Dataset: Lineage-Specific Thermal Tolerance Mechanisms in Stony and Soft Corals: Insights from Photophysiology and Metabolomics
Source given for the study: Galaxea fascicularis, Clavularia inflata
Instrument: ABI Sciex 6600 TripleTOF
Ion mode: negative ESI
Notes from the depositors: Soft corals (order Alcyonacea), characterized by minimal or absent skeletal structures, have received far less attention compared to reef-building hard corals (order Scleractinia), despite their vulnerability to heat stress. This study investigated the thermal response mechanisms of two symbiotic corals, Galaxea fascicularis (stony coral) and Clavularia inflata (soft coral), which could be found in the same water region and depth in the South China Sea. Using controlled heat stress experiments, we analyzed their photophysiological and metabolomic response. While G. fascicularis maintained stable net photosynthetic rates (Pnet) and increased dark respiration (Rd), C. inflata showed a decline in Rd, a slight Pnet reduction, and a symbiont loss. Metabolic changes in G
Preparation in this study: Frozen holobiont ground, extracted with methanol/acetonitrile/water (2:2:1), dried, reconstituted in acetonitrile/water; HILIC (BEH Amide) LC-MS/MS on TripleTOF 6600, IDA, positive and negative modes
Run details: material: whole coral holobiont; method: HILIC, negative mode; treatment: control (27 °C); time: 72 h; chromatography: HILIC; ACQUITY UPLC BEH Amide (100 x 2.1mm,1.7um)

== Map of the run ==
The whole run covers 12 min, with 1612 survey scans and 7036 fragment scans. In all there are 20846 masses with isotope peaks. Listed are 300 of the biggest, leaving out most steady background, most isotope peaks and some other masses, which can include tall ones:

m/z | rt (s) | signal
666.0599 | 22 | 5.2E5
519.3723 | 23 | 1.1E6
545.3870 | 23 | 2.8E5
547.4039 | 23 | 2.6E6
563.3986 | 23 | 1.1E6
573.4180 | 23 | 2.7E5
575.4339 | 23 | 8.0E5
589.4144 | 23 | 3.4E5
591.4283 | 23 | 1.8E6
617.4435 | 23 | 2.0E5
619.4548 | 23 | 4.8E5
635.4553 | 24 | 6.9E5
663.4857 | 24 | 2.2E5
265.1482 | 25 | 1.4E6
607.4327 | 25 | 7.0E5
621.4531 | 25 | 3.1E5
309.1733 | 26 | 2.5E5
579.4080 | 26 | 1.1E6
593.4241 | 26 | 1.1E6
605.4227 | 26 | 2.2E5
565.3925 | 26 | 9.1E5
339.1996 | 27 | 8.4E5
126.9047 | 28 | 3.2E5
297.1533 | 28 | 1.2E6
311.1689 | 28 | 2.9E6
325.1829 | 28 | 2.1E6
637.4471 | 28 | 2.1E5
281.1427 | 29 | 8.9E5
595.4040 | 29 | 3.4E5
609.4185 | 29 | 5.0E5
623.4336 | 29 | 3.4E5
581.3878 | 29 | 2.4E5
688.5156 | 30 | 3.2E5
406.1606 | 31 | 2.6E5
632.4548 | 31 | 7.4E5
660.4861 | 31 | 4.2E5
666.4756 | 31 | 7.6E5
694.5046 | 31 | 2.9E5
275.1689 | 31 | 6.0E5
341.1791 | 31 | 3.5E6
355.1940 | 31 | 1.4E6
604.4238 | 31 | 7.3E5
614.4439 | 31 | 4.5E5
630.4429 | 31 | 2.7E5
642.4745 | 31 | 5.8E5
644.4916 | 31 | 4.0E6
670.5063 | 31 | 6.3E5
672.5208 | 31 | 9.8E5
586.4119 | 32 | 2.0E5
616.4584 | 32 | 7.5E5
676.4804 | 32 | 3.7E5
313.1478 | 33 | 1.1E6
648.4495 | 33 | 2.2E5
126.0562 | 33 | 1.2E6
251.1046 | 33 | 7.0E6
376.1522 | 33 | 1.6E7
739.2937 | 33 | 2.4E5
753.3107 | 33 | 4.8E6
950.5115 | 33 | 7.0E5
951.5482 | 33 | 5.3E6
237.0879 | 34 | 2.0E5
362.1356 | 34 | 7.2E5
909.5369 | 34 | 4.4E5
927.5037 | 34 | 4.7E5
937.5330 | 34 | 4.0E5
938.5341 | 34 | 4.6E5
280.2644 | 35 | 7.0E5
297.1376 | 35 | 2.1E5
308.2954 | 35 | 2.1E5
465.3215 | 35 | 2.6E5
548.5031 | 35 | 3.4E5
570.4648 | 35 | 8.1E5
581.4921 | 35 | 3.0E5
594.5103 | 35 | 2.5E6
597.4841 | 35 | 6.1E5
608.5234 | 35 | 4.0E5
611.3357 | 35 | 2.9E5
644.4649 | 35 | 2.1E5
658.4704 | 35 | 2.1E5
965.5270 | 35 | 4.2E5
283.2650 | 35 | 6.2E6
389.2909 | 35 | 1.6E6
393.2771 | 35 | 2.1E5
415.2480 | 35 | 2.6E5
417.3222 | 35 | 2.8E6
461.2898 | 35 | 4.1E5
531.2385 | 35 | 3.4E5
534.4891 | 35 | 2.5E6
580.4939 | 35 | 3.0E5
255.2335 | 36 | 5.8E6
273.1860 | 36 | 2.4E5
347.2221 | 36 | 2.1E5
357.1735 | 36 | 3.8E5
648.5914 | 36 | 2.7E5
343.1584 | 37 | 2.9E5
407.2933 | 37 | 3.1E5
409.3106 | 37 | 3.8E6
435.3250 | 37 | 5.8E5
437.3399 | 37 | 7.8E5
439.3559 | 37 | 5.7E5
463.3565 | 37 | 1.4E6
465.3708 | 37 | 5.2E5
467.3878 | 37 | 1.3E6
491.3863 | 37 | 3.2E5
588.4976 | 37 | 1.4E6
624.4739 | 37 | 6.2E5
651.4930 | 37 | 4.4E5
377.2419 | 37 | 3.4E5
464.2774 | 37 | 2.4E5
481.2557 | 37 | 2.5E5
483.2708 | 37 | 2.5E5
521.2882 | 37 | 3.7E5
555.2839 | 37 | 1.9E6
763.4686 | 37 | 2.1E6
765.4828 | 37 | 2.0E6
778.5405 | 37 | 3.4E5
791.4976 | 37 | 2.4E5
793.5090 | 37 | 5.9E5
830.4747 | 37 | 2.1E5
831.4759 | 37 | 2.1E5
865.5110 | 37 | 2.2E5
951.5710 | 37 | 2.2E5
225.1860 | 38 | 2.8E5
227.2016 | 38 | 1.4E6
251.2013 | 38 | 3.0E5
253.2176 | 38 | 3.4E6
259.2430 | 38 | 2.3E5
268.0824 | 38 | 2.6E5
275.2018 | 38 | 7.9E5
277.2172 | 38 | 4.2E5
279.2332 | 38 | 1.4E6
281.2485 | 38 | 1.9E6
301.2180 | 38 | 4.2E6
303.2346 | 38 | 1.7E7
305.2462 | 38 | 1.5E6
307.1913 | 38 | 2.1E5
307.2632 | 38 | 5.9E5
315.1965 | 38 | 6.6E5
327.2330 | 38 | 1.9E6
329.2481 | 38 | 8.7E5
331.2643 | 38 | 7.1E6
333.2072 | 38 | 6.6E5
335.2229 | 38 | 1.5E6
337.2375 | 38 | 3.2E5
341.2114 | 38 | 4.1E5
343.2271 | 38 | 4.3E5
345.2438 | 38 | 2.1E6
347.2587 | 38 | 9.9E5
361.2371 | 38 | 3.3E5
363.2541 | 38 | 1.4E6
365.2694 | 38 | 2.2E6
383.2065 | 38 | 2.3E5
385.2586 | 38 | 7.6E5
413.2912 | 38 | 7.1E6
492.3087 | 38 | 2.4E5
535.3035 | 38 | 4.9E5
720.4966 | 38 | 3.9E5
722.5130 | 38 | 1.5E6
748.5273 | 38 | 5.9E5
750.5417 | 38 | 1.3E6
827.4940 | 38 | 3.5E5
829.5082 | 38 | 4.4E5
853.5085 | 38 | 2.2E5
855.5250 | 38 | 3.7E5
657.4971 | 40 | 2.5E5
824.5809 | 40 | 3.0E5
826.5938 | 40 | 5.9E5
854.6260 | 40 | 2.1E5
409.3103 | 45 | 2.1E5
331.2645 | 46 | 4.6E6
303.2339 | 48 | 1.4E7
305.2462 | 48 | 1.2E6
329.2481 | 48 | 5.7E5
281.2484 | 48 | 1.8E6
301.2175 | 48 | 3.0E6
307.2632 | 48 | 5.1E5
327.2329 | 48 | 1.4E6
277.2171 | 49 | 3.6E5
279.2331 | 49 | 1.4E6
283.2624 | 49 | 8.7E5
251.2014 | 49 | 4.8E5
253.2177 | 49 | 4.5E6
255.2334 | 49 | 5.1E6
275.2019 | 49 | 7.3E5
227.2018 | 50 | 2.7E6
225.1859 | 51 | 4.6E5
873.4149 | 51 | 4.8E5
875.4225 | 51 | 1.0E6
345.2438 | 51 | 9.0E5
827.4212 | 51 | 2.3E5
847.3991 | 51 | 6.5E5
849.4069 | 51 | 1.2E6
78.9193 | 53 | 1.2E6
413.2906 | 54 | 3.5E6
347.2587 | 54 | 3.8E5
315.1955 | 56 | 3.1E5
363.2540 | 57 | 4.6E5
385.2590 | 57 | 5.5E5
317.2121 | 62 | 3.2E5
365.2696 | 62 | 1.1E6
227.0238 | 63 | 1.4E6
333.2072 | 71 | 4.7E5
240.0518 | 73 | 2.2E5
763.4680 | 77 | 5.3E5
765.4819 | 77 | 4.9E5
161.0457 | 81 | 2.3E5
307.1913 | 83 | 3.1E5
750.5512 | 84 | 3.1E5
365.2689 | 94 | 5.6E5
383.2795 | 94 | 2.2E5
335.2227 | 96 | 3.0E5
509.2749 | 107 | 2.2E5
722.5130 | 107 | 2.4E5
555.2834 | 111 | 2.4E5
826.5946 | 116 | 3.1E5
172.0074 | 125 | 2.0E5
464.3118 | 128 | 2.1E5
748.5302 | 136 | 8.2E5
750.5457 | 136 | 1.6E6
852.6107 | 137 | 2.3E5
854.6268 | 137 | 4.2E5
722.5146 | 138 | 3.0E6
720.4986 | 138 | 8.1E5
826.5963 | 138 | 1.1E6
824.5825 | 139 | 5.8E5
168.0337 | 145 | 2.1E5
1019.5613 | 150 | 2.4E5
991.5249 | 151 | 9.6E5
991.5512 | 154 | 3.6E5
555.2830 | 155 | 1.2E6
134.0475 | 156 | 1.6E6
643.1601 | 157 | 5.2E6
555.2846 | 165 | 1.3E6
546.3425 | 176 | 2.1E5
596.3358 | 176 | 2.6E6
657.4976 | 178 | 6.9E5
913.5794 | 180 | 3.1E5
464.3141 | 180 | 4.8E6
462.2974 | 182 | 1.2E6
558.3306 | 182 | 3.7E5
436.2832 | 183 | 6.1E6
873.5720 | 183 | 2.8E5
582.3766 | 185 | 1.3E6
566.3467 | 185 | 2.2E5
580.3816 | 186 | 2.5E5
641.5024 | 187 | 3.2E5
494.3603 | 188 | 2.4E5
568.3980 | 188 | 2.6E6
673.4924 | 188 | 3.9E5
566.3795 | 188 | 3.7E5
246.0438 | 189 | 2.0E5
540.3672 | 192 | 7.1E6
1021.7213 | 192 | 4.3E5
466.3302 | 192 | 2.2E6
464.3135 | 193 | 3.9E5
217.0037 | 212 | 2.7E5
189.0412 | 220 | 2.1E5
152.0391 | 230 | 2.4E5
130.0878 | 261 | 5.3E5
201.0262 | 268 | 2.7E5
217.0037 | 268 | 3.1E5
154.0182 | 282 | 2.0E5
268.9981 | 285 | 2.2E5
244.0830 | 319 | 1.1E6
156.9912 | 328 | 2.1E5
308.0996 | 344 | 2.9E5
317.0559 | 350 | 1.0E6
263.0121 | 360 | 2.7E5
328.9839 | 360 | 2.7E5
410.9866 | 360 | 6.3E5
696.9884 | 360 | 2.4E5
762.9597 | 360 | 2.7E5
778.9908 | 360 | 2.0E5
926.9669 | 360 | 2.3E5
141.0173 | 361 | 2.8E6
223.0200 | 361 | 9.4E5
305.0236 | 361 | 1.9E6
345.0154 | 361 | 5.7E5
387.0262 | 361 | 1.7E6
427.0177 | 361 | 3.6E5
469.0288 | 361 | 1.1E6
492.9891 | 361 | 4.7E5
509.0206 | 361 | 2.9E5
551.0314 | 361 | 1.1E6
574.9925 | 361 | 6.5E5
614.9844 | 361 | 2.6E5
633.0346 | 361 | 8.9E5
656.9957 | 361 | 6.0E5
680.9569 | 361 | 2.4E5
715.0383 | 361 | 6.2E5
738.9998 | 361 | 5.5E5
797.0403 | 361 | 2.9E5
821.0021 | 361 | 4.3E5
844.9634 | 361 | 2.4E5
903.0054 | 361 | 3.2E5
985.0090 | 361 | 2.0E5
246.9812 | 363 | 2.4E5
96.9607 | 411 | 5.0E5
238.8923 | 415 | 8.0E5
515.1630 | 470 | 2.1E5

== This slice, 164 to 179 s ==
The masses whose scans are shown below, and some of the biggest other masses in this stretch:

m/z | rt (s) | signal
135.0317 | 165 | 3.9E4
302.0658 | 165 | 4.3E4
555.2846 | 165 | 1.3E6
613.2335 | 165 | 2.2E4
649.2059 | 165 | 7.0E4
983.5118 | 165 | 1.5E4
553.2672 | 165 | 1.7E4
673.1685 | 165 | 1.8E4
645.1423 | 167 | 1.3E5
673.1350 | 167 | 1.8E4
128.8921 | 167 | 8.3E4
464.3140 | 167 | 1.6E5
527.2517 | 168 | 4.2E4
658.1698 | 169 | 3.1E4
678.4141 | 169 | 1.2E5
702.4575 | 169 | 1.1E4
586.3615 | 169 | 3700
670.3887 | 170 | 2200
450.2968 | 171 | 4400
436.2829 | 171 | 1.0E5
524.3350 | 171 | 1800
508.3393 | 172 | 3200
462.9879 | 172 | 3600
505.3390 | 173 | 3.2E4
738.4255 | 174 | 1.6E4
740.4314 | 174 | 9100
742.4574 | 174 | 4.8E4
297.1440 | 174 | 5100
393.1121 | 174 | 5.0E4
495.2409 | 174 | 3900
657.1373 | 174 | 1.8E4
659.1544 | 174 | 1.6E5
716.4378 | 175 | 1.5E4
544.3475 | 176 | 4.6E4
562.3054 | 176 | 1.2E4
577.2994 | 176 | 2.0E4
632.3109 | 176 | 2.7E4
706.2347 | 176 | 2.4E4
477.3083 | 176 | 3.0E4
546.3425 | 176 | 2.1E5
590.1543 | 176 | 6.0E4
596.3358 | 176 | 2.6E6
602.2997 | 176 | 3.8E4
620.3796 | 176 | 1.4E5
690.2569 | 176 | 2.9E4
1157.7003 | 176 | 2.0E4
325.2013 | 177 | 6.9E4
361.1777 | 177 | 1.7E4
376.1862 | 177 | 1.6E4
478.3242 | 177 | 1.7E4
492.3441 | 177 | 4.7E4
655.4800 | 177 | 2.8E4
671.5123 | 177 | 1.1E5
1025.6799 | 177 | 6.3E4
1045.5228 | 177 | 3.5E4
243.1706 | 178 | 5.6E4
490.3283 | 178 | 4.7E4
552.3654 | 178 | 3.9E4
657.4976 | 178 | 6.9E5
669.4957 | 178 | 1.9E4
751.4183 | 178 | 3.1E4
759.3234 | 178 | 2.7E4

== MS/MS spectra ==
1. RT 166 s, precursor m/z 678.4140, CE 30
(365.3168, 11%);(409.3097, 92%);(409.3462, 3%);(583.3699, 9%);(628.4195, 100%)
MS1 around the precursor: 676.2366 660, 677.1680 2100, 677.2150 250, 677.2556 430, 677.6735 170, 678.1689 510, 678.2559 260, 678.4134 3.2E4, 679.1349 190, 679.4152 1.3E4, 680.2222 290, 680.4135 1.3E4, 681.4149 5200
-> Tentatively CCC=CCC=CCC=CCC=CCC=CCC=CCC=CCCCCCC(=O)OCC(O)COC(OCC[N+](C)(C)C)C(=O)[O-] or a related isomer (C38H61NO7, [M+Cl]-).

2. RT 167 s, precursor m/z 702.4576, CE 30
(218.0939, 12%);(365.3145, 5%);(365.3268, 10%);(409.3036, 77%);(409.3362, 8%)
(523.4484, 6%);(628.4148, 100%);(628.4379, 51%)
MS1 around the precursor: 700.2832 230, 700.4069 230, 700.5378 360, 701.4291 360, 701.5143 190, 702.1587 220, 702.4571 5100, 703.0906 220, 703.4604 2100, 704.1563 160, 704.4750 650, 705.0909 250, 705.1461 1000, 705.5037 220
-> Elutes with scan 1, and together they fit one molecule, C38H61NO7, as [M+Cl]- there and [M+CH3COO]- here. That would make the ion C40H64NO9-.

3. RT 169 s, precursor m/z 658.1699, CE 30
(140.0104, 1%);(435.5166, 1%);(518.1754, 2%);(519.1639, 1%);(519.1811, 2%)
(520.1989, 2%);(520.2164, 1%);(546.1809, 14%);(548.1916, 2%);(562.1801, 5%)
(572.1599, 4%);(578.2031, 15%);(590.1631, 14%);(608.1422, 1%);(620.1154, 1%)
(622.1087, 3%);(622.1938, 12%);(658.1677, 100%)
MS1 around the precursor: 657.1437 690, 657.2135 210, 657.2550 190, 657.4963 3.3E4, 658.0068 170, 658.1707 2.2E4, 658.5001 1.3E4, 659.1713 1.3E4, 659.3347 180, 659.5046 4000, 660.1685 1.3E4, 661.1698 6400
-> Mass differences fit HCl to 622.1938, HPO3 to 578.2031.

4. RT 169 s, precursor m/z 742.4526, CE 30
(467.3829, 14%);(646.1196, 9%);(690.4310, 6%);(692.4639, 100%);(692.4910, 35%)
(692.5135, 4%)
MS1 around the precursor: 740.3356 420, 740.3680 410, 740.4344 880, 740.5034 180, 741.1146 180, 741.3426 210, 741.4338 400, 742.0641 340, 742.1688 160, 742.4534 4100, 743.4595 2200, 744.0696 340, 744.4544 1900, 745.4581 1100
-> A weak lead: LPC 32:6, C40H70NO7P, [M+Cl]-.

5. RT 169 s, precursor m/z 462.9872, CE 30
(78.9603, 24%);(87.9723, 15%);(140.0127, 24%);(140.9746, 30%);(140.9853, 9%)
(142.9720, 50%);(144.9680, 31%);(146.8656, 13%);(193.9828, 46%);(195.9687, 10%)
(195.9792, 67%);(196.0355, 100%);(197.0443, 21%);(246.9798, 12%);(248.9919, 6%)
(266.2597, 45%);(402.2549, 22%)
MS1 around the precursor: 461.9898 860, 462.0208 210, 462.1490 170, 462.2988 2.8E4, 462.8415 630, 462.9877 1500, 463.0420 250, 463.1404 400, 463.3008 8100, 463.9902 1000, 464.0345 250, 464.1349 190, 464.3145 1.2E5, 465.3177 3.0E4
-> Likely inorganic or metal-containing ion. This scan alone may not settle the call. The spectrum may be mixed.

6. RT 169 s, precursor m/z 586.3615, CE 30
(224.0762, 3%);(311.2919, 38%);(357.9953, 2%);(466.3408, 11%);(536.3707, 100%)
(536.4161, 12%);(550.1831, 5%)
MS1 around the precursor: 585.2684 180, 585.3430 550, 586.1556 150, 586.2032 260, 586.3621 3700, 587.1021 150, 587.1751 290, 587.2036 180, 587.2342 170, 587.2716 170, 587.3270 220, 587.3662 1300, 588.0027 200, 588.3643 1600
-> Probably LPC 20:0, C28H58NO7P, as [M+Cl]-.

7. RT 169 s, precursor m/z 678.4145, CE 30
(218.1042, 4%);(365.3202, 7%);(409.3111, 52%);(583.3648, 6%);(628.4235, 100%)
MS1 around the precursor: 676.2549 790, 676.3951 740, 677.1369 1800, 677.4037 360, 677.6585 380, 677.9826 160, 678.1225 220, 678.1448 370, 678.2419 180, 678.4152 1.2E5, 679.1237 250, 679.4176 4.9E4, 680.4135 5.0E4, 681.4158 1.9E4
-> Tentatively CCC=CCC=CCC=CCC=CCC=CCC=CCC=CCCCCCC(=O)OCC(O)COC(OCC[N+](C)(C)C)C(=O)[O-] or a related isomer (C38H61NO7, [M+Cl]-).

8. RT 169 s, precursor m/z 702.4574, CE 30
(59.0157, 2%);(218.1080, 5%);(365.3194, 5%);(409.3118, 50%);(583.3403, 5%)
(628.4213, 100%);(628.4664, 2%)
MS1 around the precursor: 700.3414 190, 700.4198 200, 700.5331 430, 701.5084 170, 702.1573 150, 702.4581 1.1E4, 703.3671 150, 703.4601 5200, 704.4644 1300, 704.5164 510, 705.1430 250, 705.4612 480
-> Comes out with scan 1, and together they fit one molecule, C38H61NO7, as [M+Cl]- there and [M+CH3COO]- here. That would make the ion C40H64NO9-.
Chance of each structure for C38H61NO7 [M+CH3COO]-:
48% CCC=CCC=CCC=CCC=CCC=CCC=CCC=CCCCCCC(=O)OCC(O)COC(OCC[N+](C)(C)C)C(=O)[O-]
52% not listed

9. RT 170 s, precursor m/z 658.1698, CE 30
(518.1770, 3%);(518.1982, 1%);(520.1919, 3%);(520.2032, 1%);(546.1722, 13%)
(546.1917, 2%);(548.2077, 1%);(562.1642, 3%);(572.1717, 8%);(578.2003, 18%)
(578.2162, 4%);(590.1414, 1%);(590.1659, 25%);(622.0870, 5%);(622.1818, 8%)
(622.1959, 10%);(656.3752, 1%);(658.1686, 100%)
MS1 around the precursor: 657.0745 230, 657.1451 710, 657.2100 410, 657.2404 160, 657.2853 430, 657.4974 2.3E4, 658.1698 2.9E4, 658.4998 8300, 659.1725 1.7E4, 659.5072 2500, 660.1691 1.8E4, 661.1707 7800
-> Mass differences fit HCl to 622.1959, C3H2O3 to 572.1717.

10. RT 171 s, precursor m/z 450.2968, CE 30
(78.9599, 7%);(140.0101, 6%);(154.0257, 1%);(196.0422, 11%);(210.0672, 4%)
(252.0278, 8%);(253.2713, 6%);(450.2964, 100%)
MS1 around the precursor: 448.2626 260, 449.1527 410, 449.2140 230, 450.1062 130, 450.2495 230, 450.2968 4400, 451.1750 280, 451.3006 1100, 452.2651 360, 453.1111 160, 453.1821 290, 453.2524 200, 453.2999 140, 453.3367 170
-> The ion is C22H45NO6P-. This scan alone may not settle the call.

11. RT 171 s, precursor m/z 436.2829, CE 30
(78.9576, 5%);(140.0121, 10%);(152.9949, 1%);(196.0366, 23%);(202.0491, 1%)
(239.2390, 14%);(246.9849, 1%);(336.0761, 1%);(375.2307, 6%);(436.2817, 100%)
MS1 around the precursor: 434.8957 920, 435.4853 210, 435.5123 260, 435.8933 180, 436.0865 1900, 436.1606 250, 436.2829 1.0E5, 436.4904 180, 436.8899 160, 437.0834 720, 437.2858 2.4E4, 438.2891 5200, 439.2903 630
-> The ion is C21H43NO6P-. Class: Glycerophospholipids.

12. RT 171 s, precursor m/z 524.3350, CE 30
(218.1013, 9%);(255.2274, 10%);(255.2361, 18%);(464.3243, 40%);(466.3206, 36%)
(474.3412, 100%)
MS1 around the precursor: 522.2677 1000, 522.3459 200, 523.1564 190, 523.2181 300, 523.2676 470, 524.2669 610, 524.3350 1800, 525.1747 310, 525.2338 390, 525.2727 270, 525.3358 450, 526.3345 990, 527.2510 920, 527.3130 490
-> Tentative composition C25H51NO8P-.

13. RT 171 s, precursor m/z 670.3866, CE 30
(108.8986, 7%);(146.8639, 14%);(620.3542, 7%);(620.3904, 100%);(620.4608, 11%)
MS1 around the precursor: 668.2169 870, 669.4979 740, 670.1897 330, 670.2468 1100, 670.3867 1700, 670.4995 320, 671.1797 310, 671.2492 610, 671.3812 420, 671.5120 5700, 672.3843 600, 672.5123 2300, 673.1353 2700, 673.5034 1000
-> Candidate ion formulas, none certain: C38H57NO7P- 0.09. The spectrum may be mixed.

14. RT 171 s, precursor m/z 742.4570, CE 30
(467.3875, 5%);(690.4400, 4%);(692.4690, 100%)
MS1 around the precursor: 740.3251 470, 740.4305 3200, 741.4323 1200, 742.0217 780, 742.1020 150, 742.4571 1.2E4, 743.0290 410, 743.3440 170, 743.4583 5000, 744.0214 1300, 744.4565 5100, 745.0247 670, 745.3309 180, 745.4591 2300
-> Tentative composition C40H70ClNO7P-.

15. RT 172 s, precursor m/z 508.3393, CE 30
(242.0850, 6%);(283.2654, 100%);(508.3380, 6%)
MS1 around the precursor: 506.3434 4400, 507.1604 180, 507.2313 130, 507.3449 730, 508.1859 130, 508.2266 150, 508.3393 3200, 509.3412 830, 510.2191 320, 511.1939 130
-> A weak lead: LPE 20:0, C25H52NO7P, [M-H]-. This scan alone may not settle the call.

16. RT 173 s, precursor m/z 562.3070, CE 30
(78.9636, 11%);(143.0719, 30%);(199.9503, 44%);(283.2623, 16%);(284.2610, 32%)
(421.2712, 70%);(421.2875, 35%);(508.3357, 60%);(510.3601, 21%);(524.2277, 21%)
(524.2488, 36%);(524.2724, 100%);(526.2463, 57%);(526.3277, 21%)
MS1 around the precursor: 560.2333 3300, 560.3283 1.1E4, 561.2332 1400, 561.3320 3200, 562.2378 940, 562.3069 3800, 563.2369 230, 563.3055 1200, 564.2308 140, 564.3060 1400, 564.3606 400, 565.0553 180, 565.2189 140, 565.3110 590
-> Mass differences fit C2H8NO4P to 421.2875. Small ions: 143.0719 C7H11O3-.

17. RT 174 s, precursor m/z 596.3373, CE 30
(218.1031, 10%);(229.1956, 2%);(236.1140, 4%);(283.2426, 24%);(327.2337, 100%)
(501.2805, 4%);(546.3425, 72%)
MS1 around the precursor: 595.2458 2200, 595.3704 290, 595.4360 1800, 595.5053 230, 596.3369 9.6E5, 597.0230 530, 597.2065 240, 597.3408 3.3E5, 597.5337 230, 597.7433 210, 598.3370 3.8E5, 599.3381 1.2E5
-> Tentatively LDGCC 22:6, CCC=CCC=CCC=CCC=CCC=CCC=CCCC(=O)OCC(O)COC(OCC[N+](C)(C)C)C(=O)[O-] or a related isomer (C32H51NO7, [M+Cl]-).

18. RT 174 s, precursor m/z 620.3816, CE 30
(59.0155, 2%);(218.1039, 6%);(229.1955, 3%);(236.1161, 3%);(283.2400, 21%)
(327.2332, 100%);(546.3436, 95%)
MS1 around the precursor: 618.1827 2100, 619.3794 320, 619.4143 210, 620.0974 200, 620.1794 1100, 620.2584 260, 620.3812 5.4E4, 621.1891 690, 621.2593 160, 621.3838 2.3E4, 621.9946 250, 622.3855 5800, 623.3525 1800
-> Appears at about the same time as scan 17, and the two masses fit one molecule, C32H51NO7, as [M+Cl]- there and [M+CH3COO]- here. From this scan alone: No confident match or formula.

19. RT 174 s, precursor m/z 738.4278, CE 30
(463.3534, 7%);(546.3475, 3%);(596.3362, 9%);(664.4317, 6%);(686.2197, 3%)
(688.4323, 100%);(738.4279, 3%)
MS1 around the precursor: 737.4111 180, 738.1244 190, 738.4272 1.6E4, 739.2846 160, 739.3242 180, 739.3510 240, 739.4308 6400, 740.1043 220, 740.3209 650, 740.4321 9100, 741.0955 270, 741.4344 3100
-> A weak lead: LPC 32:8, C40H66NO7P, [M+Cl]-.

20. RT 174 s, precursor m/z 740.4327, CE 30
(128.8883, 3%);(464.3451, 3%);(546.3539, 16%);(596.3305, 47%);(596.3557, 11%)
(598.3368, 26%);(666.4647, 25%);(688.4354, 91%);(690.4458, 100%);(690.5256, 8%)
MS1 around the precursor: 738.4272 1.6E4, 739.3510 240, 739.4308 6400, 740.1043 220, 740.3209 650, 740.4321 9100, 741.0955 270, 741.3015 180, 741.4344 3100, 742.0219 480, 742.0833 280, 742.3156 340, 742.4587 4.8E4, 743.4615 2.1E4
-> Tentative composition C40H66ClNO7P-. What was isolated is the M+2 isotope of that ion.

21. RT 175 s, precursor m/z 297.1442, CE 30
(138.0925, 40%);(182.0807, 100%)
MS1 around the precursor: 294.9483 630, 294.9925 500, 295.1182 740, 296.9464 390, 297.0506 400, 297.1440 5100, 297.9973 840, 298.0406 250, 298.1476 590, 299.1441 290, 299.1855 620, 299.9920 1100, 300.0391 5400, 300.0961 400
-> Tentative composition C14H21N2O5-. This scan alone may not settle the call.

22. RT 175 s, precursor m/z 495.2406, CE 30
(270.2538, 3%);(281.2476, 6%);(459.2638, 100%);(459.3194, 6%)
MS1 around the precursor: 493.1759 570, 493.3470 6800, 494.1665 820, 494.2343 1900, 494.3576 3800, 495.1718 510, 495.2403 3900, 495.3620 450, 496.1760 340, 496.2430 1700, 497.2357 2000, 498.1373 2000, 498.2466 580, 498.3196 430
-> Candidate ion formulas, none certain: C29H36ClN2O3- 0.09. Mass differences fit HCl to 459.2638.

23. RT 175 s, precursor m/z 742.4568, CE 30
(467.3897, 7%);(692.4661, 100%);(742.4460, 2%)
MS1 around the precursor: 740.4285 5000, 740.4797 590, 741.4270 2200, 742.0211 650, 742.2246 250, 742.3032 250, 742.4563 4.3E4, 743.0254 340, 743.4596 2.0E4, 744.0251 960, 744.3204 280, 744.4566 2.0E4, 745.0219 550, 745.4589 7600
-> Tentative composition C40H70ClNO7P-.

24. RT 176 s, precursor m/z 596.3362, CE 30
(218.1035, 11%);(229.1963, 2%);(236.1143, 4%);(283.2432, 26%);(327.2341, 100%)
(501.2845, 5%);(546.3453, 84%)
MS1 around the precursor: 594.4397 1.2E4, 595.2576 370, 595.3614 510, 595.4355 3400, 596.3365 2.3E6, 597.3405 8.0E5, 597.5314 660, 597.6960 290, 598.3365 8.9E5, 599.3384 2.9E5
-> Tentatively LDGCC 22:6, CCC=CCC=CCC=CCC=CCC=CCC=CCCC(=O)OCC(O)COC(OCC[N+](C)(C)C)C(=O)[O-] or a related isomer (C32H51NO7, [M+Cl]-).

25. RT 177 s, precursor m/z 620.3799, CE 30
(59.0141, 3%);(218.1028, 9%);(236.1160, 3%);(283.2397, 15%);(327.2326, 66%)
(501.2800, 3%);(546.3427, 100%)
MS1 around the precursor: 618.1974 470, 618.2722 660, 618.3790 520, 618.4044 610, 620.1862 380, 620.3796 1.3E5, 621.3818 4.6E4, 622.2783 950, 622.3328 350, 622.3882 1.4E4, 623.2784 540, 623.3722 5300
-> Elutes with scan 17, and the two masses fit one molecule, C32H51NO7, as [M+Cl]- there and [M+CH3COO]- here. Going by this scan only: Not annotated.

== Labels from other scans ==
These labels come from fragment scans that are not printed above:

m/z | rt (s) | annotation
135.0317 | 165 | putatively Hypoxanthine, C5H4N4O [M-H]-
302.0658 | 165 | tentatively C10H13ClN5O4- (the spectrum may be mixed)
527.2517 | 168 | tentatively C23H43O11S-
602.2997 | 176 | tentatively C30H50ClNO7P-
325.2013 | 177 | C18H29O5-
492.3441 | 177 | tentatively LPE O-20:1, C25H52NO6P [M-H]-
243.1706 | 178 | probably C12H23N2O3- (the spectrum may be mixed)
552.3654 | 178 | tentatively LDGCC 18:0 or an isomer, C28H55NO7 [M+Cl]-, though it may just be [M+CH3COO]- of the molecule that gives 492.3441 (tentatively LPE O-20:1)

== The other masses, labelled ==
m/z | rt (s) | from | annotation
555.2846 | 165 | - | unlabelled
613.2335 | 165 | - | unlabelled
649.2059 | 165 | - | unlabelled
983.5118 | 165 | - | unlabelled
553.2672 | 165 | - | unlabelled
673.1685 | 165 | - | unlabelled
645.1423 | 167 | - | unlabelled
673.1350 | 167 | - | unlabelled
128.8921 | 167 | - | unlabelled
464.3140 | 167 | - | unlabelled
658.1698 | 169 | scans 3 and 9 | unlabelled
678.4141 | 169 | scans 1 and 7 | tentatively CCC=CCC=CCC=CCC=CCC=CCC=CCC=CCCCCCC(=O)OCC(O)COC(OCC[N+](C)(C)C)C(=O)[O-] or an isomer, C38H61NO7 [M+Cl]-
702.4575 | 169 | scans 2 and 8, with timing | probably [M+CH3COO]- of the molecule that gives 678.4141 (C38H61NO7)
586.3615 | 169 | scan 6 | likely LPC 20:0, C28H58NO7P [M+Cl]-
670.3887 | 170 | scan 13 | unlabelled
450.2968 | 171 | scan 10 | probably C22H45NO6P-
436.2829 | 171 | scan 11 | C21H43NO6P-
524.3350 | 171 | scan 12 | tentatively C25H51NO8P-
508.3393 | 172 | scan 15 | tentatively LPE 20:0, C25H52NO7P [M-H]-
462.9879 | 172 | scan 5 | probably an inorganic or metal-containing ion
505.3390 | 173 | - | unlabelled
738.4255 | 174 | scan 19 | tentatively LPC 32:8, C40H66NO7P [M+Cl]-
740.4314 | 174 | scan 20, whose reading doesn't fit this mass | unlabelled
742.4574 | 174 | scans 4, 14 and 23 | tentatively LPC 32:6, C40H70NO7P [M+Cl]-
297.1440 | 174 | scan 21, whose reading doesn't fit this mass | unlabelled
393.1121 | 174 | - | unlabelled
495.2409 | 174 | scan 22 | unlabelled
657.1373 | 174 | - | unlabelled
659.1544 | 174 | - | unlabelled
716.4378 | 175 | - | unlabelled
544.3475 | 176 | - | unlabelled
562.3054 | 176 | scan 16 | unlabelled
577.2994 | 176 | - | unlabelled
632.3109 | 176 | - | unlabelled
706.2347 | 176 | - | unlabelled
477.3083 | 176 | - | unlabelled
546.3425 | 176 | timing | probably an in-source fragment of the molecule that gives 596.3358 (tentatively LDGCC 22:6 or an isomer)
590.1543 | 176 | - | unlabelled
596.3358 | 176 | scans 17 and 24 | tentatively LDGCC 22:6 or an isomer, C32H51NO7 [M+Cl]-
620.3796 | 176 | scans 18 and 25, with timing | probably [M+CH3COO]- of the molecule that gives 596.3358 (tentatively LDGCC 22:6 or an isomer)
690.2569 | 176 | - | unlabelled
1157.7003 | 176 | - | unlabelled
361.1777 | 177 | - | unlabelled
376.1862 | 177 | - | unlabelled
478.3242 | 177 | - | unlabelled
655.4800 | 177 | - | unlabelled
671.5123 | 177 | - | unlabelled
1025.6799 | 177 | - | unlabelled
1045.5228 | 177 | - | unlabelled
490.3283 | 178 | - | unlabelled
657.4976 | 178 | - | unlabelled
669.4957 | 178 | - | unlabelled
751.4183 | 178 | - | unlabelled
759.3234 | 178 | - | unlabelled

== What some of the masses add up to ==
- At 169 s, 2 masses probably come from one molecule, tentatively CCC=CCC=CCC=CCC=CCC=CCC=CCC=CCCCCCC(=O)OCC(O)COC(OCC[N+](C)(C)C)C(=O)[O-] or an isomer (C38H61NO7): 678.4141 [M+Cl]- and 702.4575 [M+CH3COO]-.
- At 176 s, 3 masses probably come from one molecule, tentatively LDGCC 22:6 or an isomer (C32H51NO7): 596.3358 [M+Cl]-, 620.3796 [M+CH3COO]- and 546.3425 fragment.